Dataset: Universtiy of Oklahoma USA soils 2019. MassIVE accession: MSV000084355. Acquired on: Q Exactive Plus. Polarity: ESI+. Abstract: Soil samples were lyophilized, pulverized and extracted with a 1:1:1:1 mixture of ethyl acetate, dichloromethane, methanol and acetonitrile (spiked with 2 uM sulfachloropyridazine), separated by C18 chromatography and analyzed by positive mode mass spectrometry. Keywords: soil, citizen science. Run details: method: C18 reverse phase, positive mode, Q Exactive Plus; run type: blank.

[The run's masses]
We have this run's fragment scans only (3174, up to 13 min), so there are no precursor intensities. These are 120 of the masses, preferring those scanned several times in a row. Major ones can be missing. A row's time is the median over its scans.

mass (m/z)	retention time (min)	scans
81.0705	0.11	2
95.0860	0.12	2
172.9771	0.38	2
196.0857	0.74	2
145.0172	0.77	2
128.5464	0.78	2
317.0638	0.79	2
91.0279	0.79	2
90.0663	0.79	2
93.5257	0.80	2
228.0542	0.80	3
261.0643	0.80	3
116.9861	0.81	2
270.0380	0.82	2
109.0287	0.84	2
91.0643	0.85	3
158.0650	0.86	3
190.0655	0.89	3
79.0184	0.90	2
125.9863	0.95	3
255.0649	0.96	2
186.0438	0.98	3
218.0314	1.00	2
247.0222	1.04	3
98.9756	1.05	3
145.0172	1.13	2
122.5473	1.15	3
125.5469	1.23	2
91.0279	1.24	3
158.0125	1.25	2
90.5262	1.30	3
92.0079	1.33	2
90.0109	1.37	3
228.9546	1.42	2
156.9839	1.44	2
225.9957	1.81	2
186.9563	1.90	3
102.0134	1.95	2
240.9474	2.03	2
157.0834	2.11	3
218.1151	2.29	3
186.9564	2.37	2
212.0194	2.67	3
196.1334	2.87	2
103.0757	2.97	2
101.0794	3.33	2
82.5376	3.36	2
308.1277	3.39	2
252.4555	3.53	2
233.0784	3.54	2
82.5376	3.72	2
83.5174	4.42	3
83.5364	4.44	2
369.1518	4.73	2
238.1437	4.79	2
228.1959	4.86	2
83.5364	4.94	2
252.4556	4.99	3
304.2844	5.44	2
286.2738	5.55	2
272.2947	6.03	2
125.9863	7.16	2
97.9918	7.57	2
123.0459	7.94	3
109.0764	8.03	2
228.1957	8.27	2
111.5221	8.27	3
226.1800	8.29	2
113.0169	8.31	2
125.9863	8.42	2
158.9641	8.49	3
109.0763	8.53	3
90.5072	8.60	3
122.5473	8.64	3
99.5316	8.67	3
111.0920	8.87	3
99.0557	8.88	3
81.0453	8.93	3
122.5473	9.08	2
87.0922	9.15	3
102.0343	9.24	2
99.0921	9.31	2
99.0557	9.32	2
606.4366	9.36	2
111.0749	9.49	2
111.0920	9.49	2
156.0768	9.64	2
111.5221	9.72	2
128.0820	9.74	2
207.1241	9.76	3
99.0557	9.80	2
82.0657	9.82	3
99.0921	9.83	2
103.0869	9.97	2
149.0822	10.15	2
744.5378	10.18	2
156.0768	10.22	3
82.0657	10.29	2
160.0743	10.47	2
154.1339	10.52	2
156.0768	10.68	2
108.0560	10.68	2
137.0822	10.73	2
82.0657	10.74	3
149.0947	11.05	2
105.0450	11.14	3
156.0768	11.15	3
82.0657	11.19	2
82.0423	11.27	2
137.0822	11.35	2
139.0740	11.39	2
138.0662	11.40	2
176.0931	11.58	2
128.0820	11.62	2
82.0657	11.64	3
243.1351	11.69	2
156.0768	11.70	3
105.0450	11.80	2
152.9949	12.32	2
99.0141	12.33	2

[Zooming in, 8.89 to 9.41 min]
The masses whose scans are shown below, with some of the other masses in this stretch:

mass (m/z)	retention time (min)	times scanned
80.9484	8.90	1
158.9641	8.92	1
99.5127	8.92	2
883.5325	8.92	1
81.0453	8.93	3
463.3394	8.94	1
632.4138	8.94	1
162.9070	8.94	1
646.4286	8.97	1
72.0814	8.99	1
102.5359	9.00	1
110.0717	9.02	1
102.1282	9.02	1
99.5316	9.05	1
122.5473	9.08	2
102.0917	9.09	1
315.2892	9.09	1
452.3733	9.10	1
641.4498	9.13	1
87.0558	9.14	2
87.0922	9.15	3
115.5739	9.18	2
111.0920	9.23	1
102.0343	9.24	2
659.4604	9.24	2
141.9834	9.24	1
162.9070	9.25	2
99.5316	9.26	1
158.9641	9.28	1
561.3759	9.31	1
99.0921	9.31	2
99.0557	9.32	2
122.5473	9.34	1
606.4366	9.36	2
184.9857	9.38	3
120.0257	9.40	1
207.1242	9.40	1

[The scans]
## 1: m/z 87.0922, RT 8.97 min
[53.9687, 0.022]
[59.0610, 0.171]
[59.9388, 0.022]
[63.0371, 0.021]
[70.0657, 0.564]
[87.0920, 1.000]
Ion C4H11N2+, likely [M+H]+ of C4H10N2; structure open. Confidence 0.85.
Peaks: 59.0610 C2H7N2+ loss of C2H4 | 70.0657 C4H8N+ loss of NH3 | 87.0920 C4H11N2+ precursor
Possible structures for C4H10N2 [M+H]+ (probability): 3-iminobutan-2-amine, CC(=N)C(C)N (0.07) | 2-methylcyclopropane-1,1-diamine, CC1CC1(N)N (0.03) | none of these (0.90)

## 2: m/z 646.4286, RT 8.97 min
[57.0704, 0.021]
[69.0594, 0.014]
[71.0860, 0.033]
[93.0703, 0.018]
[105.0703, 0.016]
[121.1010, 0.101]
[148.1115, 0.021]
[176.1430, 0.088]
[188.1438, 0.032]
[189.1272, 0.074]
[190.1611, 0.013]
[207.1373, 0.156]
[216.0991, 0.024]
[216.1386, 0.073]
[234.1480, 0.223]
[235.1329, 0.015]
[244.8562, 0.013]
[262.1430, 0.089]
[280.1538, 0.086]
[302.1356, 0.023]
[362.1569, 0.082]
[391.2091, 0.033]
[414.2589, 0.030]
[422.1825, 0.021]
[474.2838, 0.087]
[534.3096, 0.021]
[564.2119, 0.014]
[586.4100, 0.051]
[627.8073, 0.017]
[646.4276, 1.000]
Ion formula probably C35H61NNaO8+. This scan alone may not settle the call. Confidence 0.73.
Peaks: 57.0704 C4H9+ | 71.0860 C5H11+ | 93.0703 C7H9+ | 105.0703 C8H9+ | 121.1010 C9H13+ | 148.1115 C10H14N+ | 176.1430 C12H18N+ | 188.1438 C13H18N+ | 189.1272 C13H17O+ | 216.0991 C11H15NNaO2+ | 216.1386 C14H18NO+ | 235.1329 C14H19O3+ | 302.1356 C15H21NNaO4+ | 362.1569 C17H25NNaO6+ | 391.2091 C20H32NaO6+ | 422.1825 C19H29NNaO8+ | 474.2838 C25H41NNaO6+ | 586.4100 C33H57NNaO6+ loss of C2H4O2 | 646.4276 C35H61NNaO8+ precursor

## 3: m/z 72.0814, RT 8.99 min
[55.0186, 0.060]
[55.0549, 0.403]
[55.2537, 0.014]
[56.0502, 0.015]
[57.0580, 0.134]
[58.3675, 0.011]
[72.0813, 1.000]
Ion formula probably C4H10N+. Confidence 0.87.
Peaks: 55.0549 C4H7+ loss of NH3 | 72.0813 C4H10N+ precursor

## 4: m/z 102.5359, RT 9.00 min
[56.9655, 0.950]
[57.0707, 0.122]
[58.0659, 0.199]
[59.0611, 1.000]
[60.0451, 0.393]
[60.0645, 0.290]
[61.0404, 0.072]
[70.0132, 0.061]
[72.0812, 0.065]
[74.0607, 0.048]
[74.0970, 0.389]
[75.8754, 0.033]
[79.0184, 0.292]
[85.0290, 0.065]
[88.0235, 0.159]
Unknown.

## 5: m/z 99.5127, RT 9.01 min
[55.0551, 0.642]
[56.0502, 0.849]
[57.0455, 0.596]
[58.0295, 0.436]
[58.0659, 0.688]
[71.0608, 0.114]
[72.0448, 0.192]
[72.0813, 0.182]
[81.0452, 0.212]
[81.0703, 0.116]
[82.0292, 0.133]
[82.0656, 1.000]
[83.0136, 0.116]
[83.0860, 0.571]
Not annotated.

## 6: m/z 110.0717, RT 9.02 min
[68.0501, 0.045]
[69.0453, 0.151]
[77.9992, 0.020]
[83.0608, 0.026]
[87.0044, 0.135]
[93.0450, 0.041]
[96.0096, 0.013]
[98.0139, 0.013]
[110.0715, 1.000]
Ion formula probably C5H8N3+. Confidence 0.76.
Peaks: 68.0501 C4H6N+ loss of CH2N2 | 69.0453 C3H5N2+ loss of C2H3N | 83.0608 C4H7N2+ loss of HCN | 93.0450 C5H5N2+ loss of NH3 | 110.0715 C5H8N3+ precursor

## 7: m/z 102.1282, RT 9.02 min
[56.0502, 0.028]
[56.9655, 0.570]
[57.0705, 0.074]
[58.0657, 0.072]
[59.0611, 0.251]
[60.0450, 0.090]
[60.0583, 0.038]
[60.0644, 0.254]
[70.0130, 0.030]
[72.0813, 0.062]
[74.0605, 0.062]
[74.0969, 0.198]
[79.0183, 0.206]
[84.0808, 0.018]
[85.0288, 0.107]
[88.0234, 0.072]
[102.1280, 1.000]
Ion formula probably C6H16N+.

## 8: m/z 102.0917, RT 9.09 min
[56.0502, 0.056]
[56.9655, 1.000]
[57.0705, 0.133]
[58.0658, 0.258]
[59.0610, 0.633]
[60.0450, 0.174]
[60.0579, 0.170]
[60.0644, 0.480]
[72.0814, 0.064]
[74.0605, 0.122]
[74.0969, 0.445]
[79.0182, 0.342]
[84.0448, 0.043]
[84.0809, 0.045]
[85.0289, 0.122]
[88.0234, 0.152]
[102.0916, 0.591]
Composition C5H12NO+; not identified further.

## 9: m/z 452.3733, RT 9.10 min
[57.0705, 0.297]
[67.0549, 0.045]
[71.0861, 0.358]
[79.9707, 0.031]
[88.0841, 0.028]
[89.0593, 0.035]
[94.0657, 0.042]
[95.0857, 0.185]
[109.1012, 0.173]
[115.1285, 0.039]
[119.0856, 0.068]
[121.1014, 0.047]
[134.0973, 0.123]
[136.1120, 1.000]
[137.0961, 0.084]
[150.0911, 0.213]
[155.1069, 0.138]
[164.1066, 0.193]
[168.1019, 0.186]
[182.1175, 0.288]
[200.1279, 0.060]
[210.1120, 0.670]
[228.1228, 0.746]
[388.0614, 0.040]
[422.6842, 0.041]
Ion formula probably C27H50NO4+. Confidence 0.76. Class: Fatty Acyls.
Peaks: 57.0705 C4H9+ | 67.0549 C5H7+ | 71.0861 C5H11+ | 94.0657 C6H8N+ | 95.0857 C7H11+ | 109.1012 C8H13+ | 119.0856 C9H11+ | 121.1014 C9H13+ | 134.0973 C9H12N+ | 136.1120 C9H14N+ | 137.0961 C9H13O+ | 150.0911 C9H12NO+ | 155.1069 C9H15O2+ | 164.1066 C10H14NO+ | 168.1019 C9H14NO2+ | 182.1175 C10H16NO2+ | 200.1279 C10H18NO3+ | 210.1120 C11H16NO3+ | 228.1228 C11H18NO4+

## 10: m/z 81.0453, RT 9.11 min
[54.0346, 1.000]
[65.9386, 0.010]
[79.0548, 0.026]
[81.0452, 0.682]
Ion formula probably C4H5N2+. Confidence 0.54.
Peaks: 54.0346 C3H4N+ loss of HCN | 81.0452 C4H5N2+ precursor
Possible structures for C4H4N2 [M+H]+ (probability): Pyrimidine, c1cncnc1 (0.41) | none of these (0.59)

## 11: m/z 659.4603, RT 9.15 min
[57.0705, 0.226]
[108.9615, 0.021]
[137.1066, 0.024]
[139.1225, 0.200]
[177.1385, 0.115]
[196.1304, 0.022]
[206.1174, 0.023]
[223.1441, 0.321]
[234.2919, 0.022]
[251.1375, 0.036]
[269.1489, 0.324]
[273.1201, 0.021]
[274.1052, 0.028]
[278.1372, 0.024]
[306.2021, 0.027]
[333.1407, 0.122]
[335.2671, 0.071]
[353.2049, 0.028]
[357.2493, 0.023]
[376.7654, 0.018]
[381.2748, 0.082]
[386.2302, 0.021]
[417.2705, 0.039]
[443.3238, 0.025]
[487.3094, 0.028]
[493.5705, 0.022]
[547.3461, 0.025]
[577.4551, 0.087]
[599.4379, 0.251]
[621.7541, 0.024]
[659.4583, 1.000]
Ion formula probably C36H64N2NaO7+. Confidence 0.59.
Peaks: 57.0705 C4H9+ | 137.1066 C8H13N2+ | 139.1225 C8H15N2+ | 177.1385 C11H17N2+ | 196.1304 C9H19NNaO2+ | 206.1174 C12H16NO2+ | 223.1441 C12H19N2O2+ | 251.1375 C11H20N2NaO3+ | 273.1201 C13H18N2NaO3+ | 274.1052 C13H17NNaO4+ | 335.2671 C18H36N2NaO2+ | 353.2049 C16H30N2NaO5+ | 386.2302 C21H33NNaO4+ | 443.3238 C25H44N2NaO3+ | 599.4379 C34H60N2NaO5+ loss of C2H4O2 | 659.4583 C36H64N2NaO7+ precursor

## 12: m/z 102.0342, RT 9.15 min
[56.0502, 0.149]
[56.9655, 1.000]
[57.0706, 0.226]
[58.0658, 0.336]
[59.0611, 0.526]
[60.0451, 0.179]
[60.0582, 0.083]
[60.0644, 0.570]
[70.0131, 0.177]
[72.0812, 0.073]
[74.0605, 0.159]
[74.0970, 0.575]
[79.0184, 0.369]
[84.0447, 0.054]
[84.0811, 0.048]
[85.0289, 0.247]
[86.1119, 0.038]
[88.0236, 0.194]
Not annotated.

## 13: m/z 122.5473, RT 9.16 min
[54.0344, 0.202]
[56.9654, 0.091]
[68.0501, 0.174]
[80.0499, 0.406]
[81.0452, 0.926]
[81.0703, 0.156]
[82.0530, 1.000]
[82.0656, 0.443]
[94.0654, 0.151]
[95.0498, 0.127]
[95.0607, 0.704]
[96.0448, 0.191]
Unknown.

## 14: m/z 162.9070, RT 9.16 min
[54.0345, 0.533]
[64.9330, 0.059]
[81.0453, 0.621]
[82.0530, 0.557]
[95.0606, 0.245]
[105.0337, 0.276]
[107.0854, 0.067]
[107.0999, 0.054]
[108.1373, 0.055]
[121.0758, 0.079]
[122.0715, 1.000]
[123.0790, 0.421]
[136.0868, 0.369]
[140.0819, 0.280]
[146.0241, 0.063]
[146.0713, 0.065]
Unknown.

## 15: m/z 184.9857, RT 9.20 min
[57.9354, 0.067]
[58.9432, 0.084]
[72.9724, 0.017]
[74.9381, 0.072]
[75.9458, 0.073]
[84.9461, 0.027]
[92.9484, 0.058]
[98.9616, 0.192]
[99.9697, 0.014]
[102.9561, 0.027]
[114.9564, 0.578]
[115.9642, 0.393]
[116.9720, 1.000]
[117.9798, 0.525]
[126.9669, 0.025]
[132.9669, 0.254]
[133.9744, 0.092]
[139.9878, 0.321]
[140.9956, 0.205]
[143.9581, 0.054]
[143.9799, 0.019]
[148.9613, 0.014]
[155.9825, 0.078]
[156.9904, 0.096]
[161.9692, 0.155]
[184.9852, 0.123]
Reads as inorganic or metal-containing ion. Confidence 0.80.

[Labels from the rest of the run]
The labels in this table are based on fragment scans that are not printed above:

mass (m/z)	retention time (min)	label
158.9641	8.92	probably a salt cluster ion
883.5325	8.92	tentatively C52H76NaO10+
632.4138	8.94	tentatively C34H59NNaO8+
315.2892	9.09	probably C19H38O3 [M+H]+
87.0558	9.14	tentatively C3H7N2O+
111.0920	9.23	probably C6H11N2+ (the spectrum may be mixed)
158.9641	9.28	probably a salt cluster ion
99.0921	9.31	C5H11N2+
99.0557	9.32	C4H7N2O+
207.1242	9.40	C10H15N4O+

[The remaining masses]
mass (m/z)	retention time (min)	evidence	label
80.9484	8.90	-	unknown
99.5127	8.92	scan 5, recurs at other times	unknown (perhaps background, or a peak's tail)
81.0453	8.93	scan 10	tentatively C4H5N2+
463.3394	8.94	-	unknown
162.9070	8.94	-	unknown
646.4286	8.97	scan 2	tentatively C35H61NNaO8+
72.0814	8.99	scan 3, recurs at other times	tentatively C4H10N+ (perhaps background, or a peak's tail)
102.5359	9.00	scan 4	unknown
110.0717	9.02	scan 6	tentatively C5H8N3+
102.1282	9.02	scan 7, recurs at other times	tentatively C6H16N+ (perhaps background, or a peak's tail)
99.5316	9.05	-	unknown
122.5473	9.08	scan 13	unknown
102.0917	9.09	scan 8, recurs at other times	probably C5H12NO+ (perhaps background, or a peak's tail)
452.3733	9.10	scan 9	tentatively C27H50NO4+
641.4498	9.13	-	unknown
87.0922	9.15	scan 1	probably C4H10N2 [M+H]+
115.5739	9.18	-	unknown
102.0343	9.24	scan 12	unknown
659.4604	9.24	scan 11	tentatively C36H64N2NaO7+
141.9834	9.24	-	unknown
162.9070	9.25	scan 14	unknown
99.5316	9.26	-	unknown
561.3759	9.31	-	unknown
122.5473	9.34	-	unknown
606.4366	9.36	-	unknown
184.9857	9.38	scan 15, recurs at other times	probably an inorganic or metal-containing ion (perhaps background, or a peak's tail)
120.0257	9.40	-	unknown